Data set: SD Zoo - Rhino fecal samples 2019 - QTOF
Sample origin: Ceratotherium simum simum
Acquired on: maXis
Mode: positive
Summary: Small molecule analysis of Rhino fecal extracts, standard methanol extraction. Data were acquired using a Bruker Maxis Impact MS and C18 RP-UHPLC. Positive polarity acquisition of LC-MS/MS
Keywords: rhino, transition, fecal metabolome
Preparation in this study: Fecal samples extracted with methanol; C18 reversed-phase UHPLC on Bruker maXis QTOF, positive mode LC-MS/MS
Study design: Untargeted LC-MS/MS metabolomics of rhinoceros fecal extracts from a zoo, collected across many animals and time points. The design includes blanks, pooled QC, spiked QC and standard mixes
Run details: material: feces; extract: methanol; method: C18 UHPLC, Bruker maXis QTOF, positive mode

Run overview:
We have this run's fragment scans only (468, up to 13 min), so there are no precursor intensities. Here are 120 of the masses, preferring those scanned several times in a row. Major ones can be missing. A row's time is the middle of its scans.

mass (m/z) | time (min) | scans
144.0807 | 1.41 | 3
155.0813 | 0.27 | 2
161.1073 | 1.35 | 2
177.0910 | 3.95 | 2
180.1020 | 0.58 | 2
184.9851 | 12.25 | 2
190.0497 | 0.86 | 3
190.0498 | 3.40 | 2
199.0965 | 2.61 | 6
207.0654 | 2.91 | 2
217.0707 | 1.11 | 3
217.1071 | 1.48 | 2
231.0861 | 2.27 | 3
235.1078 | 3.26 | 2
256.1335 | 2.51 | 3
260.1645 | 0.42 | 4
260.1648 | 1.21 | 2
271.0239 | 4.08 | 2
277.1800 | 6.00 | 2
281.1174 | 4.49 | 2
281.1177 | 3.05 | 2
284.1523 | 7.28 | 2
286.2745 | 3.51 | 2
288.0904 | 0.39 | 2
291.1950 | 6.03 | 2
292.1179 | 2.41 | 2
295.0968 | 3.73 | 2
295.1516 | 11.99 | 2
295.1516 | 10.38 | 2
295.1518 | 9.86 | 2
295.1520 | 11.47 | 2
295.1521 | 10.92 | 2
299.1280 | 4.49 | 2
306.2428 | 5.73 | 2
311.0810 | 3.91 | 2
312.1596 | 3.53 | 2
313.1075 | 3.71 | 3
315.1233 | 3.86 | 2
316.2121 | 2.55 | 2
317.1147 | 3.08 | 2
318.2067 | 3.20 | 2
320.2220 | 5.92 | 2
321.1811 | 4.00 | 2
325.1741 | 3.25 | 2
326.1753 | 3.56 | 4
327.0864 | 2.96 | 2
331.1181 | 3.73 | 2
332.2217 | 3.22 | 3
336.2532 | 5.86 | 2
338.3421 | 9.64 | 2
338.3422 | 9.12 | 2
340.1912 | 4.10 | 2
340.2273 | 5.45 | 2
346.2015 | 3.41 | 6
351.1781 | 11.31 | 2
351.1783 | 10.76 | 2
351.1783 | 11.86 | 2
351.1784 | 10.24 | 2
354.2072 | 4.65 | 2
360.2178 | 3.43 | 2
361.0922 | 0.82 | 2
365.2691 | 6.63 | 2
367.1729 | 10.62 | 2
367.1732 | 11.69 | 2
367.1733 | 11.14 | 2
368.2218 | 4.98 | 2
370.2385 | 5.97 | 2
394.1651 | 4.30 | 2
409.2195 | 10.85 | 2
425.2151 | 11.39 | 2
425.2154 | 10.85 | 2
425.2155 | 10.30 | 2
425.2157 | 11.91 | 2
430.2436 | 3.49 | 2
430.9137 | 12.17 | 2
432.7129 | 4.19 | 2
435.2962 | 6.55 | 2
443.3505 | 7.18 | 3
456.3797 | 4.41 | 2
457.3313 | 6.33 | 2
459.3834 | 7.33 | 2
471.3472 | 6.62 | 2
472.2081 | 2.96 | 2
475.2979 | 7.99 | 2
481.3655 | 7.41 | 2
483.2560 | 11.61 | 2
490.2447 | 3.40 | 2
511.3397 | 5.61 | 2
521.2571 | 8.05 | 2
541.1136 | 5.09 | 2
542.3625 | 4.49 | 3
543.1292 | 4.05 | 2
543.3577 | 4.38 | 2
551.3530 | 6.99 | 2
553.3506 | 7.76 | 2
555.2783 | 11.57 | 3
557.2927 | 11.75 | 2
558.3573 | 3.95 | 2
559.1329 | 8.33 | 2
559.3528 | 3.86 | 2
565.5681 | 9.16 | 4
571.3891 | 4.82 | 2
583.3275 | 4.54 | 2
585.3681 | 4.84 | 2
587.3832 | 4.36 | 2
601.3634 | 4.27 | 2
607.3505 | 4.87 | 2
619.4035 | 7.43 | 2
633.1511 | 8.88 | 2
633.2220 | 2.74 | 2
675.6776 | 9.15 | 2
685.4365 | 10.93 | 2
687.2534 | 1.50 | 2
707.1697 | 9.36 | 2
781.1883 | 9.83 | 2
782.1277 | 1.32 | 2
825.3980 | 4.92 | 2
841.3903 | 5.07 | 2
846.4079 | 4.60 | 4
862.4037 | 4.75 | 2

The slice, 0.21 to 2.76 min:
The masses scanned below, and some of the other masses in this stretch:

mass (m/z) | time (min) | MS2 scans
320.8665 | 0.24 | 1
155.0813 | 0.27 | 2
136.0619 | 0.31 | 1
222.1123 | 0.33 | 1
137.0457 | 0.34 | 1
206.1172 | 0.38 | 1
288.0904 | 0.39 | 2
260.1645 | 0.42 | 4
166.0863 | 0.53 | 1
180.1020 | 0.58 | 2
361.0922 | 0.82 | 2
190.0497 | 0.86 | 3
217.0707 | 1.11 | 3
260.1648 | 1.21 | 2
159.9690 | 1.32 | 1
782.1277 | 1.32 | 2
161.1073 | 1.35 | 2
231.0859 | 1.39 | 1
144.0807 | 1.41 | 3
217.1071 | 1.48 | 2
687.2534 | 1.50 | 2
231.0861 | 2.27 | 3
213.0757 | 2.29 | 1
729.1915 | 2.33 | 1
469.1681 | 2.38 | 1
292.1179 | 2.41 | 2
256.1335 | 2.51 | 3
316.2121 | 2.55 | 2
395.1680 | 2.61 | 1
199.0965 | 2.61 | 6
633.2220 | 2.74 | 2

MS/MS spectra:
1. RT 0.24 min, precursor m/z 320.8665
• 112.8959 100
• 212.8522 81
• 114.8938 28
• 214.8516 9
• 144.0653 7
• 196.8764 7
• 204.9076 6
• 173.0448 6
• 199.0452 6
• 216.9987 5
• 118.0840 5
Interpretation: Reads as inorganic or metal-containing ion. Confidence 0.65.

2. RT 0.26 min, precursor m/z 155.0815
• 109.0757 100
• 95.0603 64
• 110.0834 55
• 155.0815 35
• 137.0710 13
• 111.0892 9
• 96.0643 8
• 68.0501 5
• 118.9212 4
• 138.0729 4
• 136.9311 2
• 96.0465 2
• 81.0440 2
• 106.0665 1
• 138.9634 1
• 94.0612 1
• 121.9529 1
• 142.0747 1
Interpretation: Ion C7H11N2O2+, likely [M+H]+ of C7H10N2O2; structure open. Confidence 0.85.
Candidates for C7H10N2O2 [M+H]+, with the chance of each: 3-(3-methylimidazol-4-yl)propanoic acid, Cn1cncc1CCC(=O)O: 0.15; none of these: 0.85
Annotated peaks: 155.0815 precursor; 137.0710 C7H9N2O+ (loss of H2O); 109.0757 C6H9N2+ (loss of CH2O2); 95.0603 C5H7N2+ (loss of C2H4O2); 68.0501 C4H6N+ (loss of C3H5NO2)

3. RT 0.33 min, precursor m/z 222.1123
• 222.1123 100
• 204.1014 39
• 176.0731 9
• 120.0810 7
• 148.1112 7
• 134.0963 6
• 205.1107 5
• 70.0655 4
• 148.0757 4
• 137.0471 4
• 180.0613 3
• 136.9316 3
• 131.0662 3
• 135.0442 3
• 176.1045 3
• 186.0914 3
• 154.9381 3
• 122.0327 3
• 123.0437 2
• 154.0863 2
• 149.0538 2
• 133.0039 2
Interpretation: Ion formula C12H16NO3+; adduct and structure open. Confidence 0.97.
Annotated peaks: 222.1123 precursor; 205.1107 C12H15NO2+•; 204.1014 C12H14NO2+ (loss of H2O); 186.0914 C12H12NO+ (loss of 2 H2O); 154.0863 C8H12NO2+ (loss of C4H4O); 148.1112 C10H14N+ (loss of C2H2O3); 148.0757 C9H10NO+ (loss of C3H6O2); 135.0442 C8H7O2+ (loss of C4H9NO); 134.0963 C9H12N+ (loss of C3H4O3); 123.0437 C7H7O2+ (loss of C5H9NO); 120.0810 C8H10N+; 70.0655 C4H8N+

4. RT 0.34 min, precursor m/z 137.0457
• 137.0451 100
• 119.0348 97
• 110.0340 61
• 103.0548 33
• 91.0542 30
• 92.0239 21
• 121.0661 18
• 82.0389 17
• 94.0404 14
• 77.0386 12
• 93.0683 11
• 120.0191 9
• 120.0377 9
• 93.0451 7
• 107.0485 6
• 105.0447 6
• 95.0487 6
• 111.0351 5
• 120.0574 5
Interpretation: [M+H]+ of C5H4N4O, probably Hypoxanthine, Oc1ncnc2nc[nH]c12. Confidence 0.82.
Candidates for C5H4N4O [M+H]+, with the chance of each: Hypoxanthine, Oc1ncnc2nc[nH]c12: 0.82; Allopurinol, Oc1ncnc2n[nH]cc12: 0.05; none of these: 0.13
Annotated peaks: 137.0451 precursor; 119.0348 C5H3N4+ (loss of H2O); 110.0340 C4H4N3O+ (loss of HCN); 94.0404 C4H4N3+ (loss of HNCO); 92.0239 C4H2N3+ (loss of CH3NO)

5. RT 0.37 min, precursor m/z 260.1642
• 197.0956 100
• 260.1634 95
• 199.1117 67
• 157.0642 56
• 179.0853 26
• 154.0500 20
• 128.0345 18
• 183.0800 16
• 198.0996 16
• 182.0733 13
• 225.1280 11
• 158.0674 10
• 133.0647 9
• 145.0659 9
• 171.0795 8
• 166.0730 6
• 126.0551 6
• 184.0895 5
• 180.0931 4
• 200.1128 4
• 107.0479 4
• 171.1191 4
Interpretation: Ion formula C16H22NO2+; adduct and structure open. Confidence 1.00. Class: Morphinans.
Annotated peaks: 260.1634 precursor; 225.1280 C16H17O+ (loss of H2O + NH3); 199.1117 C14H15O+ (loss of C2H7NO); 197.0956 C14H13O+; 183.0800 C13H11O+; 182.0733 C13H10O+•; 179.0853 C14H11+; 171.0795 C12H11O+ (loss of C4H11NO); 157.0642 C11H9O+; 133.0647 C9H9O+; 126.0551 C6H8NO2+

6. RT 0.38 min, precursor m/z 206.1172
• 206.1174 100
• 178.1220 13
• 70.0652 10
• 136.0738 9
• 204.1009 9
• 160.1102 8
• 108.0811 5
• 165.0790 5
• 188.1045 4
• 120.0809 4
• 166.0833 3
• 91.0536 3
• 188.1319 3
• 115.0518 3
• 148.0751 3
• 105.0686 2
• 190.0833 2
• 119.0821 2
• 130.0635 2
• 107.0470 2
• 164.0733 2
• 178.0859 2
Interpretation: Ion formula C12H16NO2+; adduct and structure open.

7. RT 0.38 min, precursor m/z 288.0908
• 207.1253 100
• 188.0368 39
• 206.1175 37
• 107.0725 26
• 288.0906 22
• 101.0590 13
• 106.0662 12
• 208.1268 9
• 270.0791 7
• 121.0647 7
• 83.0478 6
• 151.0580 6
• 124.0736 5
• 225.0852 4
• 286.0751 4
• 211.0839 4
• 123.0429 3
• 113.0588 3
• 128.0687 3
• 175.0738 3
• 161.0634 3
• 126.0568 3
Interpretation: Ranked ion formulas (unconfirmed): C12H18NO5S+ 0.20. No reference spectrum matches.

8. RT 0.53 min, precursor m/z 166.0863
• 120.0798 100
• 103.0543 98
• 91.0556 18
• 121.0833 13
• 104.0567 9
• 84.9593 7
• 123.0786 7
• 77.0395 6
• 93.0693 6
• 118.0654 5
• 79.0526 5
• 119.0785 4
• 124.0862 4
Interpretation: Neutral formula C9H11NO2 ([M+H]+); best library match Phenylalanine, SMILES c1cccc(CC(N)C(=O)O)c1. Isomers are not excluded. (Organic acids and derivatives > Carboxylic acids and derivatives).
Annotated peaks: 103.0543 C8H7+ (loss of CH5NO2); 93.0693 C7H9+ (loss of C2H3NO2)

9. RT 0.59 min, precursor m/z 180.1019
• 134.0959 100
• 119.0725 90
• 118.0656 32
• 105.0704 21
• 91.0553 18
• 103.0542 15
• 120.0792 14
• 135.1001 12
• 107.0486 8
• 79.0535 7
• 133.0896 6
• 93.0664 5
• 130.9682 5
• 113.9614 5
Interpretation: Ion C10H14NO2+, likely [M+H]+ of C10H13NO2; structure open. Confidence 0.99.
Candidates for C10H13NO2 [M+H]+, with the chance of each: N-Methylphenylalanine, CNC(Cc1ccccc1)C(=O)O: 0.47; none of these: 0.53
Annotated peaks: 134.0959 C9H12N+ (loss of CH2O2); 119.0725 C8H9N+•; 118.0656 C8H8N+ (loss of C2H6O2); 107.0486 C7H7O+ (loss of C3H7NO); 105.0704 C8H9+ (loss of C2H5NO2); 103.0542 C8H7+ (loss of C2H7NO2); 79.0535 C6H7+

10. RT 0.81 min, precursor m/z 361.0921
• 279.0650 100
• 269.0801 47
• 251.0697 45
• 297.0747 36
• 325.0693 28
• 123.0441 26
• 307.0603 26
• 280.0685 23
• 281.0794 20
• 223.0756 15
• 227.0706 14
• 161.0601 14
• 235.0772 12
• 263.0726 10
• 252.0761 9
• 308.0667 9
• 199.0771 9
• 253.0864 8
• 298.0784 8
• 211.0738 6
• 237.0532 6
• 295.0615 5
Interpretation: Ion C18H17O8+, likely [M+H]+ of C18H16O8; structure open. Confidence 0.99.
Annotated peaks: 325.0693 C18H13O6+ (loss of 2 H2O); 307.0603 C18H11O5+ (loss of 3 H2O); 297.0747 C17H13O5+ (loss of CH2O2 + H2O); 295.0615 C17H11O5+; 281.0794 C17H13O4+ (loss of CH4O4); 279.0650 C17H11O4+; 269.0801 C16H13O4+ (loss of C2H4O4); 253.0864 C16H13O3+; 251.0697 C16H11O3+; 227.0706 C14H11O3+; 223.0756 C15H11O2+; 161.0601 C10H9O2+; 123.0441 C7H7O2+

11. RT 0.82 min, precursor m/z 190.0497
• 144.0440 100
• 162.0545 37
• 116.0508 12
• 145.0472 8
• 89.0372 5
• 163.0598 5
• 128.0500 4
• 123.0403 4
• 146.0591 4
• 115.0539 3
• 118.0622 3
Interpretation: Neutral formula C10H7NO3 ([M+H]+); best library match Kynurenic acid, SMILES c1ccc2nc(C(=O)O)cc(O)c2c1. Regioisomers cannot be ruled out by MS2. Compound class: Quinolines and derivatives.
Annotated peaks: 162.0545 C9H8NO2+ (loss of CO); 144.0440 C9H6NO+ (loss of CH2O2)

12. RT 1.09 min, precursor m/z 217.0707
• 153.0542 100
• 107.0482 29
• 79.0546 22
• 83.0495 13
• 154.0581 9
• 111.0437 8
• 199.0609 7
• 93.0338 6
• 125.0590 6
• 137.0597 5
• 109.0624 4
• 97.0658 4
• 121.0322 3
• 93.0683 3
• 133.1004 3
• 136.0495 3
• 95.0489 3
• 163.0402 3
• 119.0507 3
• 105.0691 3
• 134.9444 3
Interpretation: Ion C9H13O6+, likely [M+H]+ of C9H12O6; structure open. Confidence 0.90.
Annotated peaks: 199.0609 C9H11O5+ (loss of H2O); 153.0542 C8H9O3+ (loss of CH2O2 + H2O); 137.0597 C8H9O2+ (loss of CH4O4); 125.0590 C7H9O2+ (loss of C2H4O4); 111.0437 C6H7O2+; 107.0482 C7H7O+; 93.0338 C6H5O+; 83.0495 C5H7O+; 79.0546 C6H7+

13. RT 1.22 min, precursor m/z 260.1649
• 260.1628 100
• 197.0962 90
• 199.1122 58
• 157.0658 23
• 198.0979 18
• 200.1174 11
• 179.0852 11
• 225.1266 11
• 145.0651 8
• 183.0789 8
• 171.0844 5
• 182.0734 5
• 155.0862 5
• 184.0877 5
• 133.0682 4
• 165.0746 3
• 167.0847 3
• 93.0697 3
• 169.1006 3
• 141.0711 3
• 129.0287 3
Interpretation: Neutral losses: H2O + NH3 to 225.1266. Ranked ion formulas (unconfirmed): C16H22NO2+ 0.73. If right, neutral C16H21NO2, [M+H]+. If C16H22NO2+: assigned product ions: 225.1266 C16H17O+, 199.1122 C14H15O+, 197.0962 C14H13O+, 179.0852 C14H11+, 157.0658 C11H9O+, 155.0862 C12H11+, 145.0651 C10H9O+. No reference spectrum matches.

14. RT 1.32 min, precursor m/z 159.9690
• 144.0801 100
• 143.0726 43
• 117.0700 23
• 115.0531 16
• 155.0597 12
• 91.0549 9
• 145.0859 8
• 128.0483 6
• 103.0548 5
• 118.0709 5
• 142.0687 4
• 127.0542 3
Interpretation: Formula: undetermined. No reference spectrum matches.

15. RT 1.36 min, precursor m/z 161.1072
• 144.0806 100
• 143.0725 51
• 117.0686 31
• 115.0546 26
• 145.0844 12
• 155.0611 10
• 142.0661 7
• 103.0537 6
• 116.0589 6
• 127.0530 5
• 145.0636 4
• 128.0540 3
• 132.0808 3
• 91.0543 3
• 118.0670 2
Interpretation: Ion formula C10H13N2+; adduct and structure open. Confidence 1.00. Class: Indoles and derivatives.
Annotated peaks: 144.0806 C10H10N+ (loss of NH3); 143.0725 C10H9N+•; 115.0546 C9H7+ (loss of CH6N2); 103.0537 C8H7+ (loss of C2H6N2)

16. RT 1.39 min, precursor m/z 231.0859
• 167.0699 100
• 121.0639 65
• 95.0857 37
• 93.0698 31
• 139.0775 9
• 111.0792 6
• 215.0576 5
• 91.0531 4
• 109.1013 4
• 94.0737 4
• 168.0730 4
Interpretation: Ion C10H15O6+, likely [M+H]+ of C10H14O6; structure open. Confidence 0.98. Class: Carboxylic acids and derivatives.
Candidates for C10H14O6 [M+H]+, with the chance of each: cycloheptane-1,2,3-tricarboxylic acid, O=C(O)C1CCCCC(C(=O)O)C1C(=O)O: 0.06; 5-methylcyclohexane-1,2,4-tricarboxylic acid, CC1CC(C(=O)O)C(C(=O)O)CC1C(=O)O: 0.04; 4-methylcyclohexane-1,2,4-tricarboxylic acid, CC1(C(=O)O)CCC(C(=O)O)C(C(=O)O)C1: 0.04; none of these: 0.86
Annotated peaks: 167.0699 C9H11O3+ (loss of CH2O2 + H2O); 121.0639 C8H9O+; 109.1013 C8H13+; 95.0857 C7H11+; 93.0698 C7H9+

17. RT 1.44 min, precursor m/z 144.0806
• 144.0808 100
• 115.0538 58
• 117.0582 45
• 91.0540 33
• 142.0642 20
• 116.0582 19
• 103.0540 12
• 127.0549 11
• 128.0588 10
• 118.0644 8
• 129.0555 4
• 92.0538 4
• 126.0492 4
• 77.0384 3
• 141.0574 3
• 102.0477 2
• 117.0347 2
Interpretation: Ion formula C10H10N+; adduct and structure open. Confidence 1.00. Class: Indoles and derivatives.
Annotated peaks: 144.0808 precursor; 127.0549 C10H7+ (loss of NH3); 117.0582 C8H7N+•; 115.0538 C9H7+ (loss of CH3N); 103.0540 C8H7+ (loss of C2H3N); 91.0540 C7H7+ (loss of C3H3N); 77.0384 C6H5+ (loss of C4H5N)

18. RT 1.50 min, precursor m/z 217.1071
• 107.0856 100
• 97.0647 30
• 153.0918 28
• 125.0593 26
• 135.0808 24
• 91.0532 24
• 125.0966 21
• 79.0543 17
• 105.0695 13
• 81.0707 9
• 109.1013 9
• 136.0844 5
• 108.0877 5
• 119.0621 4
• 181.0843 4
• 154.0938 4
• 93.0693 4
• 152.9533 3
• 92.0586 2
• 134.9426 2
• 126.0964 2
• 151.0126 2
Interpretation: Ion C10H17O5+, likely [M+H]+ of C10H16O5; structure open. Confidence 0.96.
Annotated peaks: 153.0918 C9H13O2+ (loss of CH2O2 + H2O); 135.0808 C9H11O+; 125.0966 C8H13O+ (loss of C2H4O4); 125.0593 C7H9O2+ (loss of C3H8O3); 109.1013 C8H13+; 107.0856 C8H11+; 105.0695 C8H9+; 97.0647 C6H9O+; 81.0707 C6H9+; 79.0543 C6H7+

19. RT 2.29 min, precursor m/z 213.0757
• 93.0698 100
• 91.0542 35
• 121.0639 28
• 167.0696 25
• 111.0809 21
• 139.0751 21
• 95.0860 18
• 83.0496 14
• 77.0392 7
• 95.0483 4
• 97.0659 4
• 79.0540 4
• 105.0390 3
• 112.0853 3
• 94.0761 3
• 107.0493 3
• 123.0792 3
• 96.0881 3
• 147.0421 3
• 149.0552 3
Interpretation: Ion C10H13O5+, likely [M+H]+ of C10H12O5; structure open. Confidence 0.85.
Annotated peaks: 167.0696 C9H11O3+ (loss of CH2O2); 139.0751 C8H11O2+ (loss of C2H2O3); 121.0639 C8H9O+ (loss of C2H4O4); 111.0809 C7H11O+; 95.0860 C7H11+; 93.0698 C7H9+; 91.0542 C7H7+; 83.0496 C5H7O+; 77.0392 C6H5+

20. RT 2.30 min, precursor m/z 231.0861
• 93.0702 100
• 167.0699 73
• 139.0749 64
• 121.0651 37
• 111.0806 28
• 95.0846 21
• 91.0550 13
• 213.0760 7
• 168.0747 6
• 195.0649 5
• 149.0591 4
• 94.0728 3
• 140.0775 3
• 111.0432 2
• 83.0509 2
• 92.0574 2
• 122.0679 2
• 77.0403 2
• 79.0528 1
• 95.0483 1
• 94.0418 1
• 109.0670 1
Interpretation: Ion C10H15O6+, likely [M+H]+ of C10H14O6; structure open. Confidence 0.98. Class: Carboxylic acids and derivatives.
Candidates for C10H14O6 [M+H]+, with the chance of each: cycloheptane-1,2,3-tricarboxylic acid, O=C(O)C1CCCCC(C(=O)O)C1C(=O)O: 0.06; 5-methylcyclohexane-1,2,4-tricarboxylic acid, CC1CC(C(=O)O)C(C(=O)O)CC1C(=O)O: 0.04; 4-methylcyclohexane-1,2,4-tricarboxylic acid, CC1(C(=O)O)CCC(C(=O)O)C(C(=O)O)C1: 0.04; none of these: 0.86
Annotated peaks: 213.0760 C10H13O5+ (loss of H2O); 195.0649 C10H11O4+ (loss of 2 H2O); 167.0699 C9H11O3+ (loss of CH2O2 + H2O); 149.0591 C9H9O2+; 139.0749 C8H11O2+ (loss of C2H4O4); 121.0651 C8H9O+; 111.0806 C7H11O+; 95.0846 C7H11+; 93.0702 C7H9+; 91.0550 C7H7+

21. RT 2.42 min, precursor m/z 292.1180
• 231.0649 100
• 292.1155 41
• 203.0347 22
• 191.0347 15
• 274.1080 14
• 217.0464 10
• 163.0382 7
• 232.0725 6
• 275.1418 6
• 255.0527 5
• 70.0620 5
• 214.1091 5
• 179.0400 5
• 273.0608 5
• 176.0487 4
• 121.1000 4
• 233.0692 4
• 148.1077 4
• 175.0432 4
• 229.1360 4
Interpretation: Neutral losses: H2O to 274.1080. Ranked ion formulas (unconfirmed): C15H18NO5+ 0.97. If right, neutral C15H17NO5, [M+H]+. If C15H18NO5+: fragments: 274.1080 C15H16NO4+, 231.0649 C13H11O4+, 203.0347 C11H7O4+, 191.0347 C10H7O4+, 163.0382 C9H7O3+. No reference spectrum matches.

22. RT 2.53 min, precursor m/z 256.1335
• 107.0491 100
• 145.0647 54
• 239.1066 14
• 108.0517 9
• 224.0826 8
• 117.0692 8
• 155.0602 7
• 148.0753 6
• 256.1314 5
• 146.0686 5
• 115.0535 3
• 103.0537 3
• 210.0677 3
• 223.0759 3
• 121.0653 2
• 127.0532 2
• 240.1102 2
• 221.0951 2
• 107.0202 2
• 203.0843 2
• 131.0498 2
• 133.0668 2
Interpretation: Ion formula C16H18NO2+; adduct and structure open. Confidence 1.00. Class: Isoquinolines and derivatives.
Annotated peaks: 256.1314 precursor; 239.1066 C16H15O2+ (loss of NH3); 148.0753 C9H10NO+; 145.0647 C10H9O+; 117.0692 C9H9+; 107.0491 C7H7O+

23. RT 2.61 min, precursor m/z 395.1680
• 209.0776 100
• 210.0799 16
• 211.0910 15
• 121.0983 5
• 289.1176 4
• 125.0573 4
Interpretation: Formula: undetermined. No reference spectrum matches.

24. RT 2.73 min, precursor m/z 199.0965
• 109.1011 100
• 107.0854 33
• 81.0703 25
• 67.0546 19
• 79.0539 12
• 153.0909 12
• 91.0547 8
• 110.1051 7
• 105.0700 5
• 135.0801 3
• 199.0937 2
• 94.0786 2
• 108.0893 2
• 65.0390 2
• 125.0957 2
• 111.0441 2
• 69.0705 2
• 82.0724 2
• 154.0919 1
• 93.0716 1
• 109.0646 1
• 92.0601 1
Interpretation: Ion formula C10H15O4+; adduct and structure open. Confidence 1.00.
Annotated peaks: 153.0909 C9H13O2+ (loss of CH2O2); 109.1011 C8H13+ (loss of C2H2O4); 107.0854 C8H11+ (loss of C2H4O4); 105.0700 C8H9+ (loss of C2H6O4); 91.0547 C7H7+; 81.0703 C6H9+; 79.0539 C6H7+; 67.0546 C5H7+

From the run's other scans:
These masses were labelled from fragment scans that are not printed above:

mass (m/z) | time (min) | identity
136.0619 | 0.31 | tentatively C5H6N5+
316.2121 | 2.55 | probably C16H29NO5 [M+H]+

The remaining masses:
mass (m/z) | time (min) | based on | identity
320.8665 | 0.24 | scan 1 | probably an inorganic or metal-containing ion
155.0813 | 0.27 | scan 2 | probably C7H10N2O2 [M+H]+
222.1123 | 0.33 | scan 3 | C12H16NO3+
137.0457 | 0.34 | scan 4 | likely Hypoxanthine, C5H4N4O [M+H]+
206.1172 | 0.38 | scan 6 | probably C12H16NO2+
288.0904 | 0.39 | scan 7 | unknown
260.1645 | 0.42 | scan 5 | C16H22NO2+
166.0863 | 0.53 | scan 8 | putatively Phenylalanine, C9H11NO2 [M+H]+
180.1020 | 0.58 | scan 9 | probably C10H13NO2 [M+H]+
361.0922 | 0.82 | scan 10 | probably C18H16O8 [M+H]+
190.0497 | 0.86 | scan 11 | putatively Kynurenic acid, C10H7NO3 [M+H]+
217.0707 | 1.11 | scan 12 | probably C9H12O6 [M+H]+
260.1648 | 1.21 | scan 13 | unknown
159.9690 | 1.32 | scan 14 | unknown
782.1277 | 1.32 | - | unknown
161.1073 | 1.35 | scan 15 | C10H13N2+
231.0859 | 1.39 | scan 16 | probably C10H14O6 [M+H]+
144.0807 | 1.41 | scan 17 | C10H10N+
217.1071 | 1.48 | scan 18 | probably C10H16O5 [M+H]+
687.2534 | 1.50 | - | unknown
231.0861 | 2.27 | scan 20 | probably C10H14O6 [M+H]+
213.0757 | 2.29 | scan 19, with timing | probably [M+H-H2O]+ of the molecule that gives 231.0861 (C10H14O6)
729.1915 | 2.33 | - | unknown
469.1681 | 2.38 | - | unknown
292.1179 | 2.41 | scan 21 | unknown
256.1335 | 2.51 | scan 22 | C16H18NO2+
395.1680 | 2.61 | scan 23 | unknown
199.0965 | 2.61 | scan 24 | C10H15O4+
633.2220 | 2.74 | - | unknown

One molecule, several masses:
- At 2.27 min, 2 masses probably come from one molecule, C10H14O6: 231.0861 [M+H]+ and 213.0757 [M+H-H2O]+.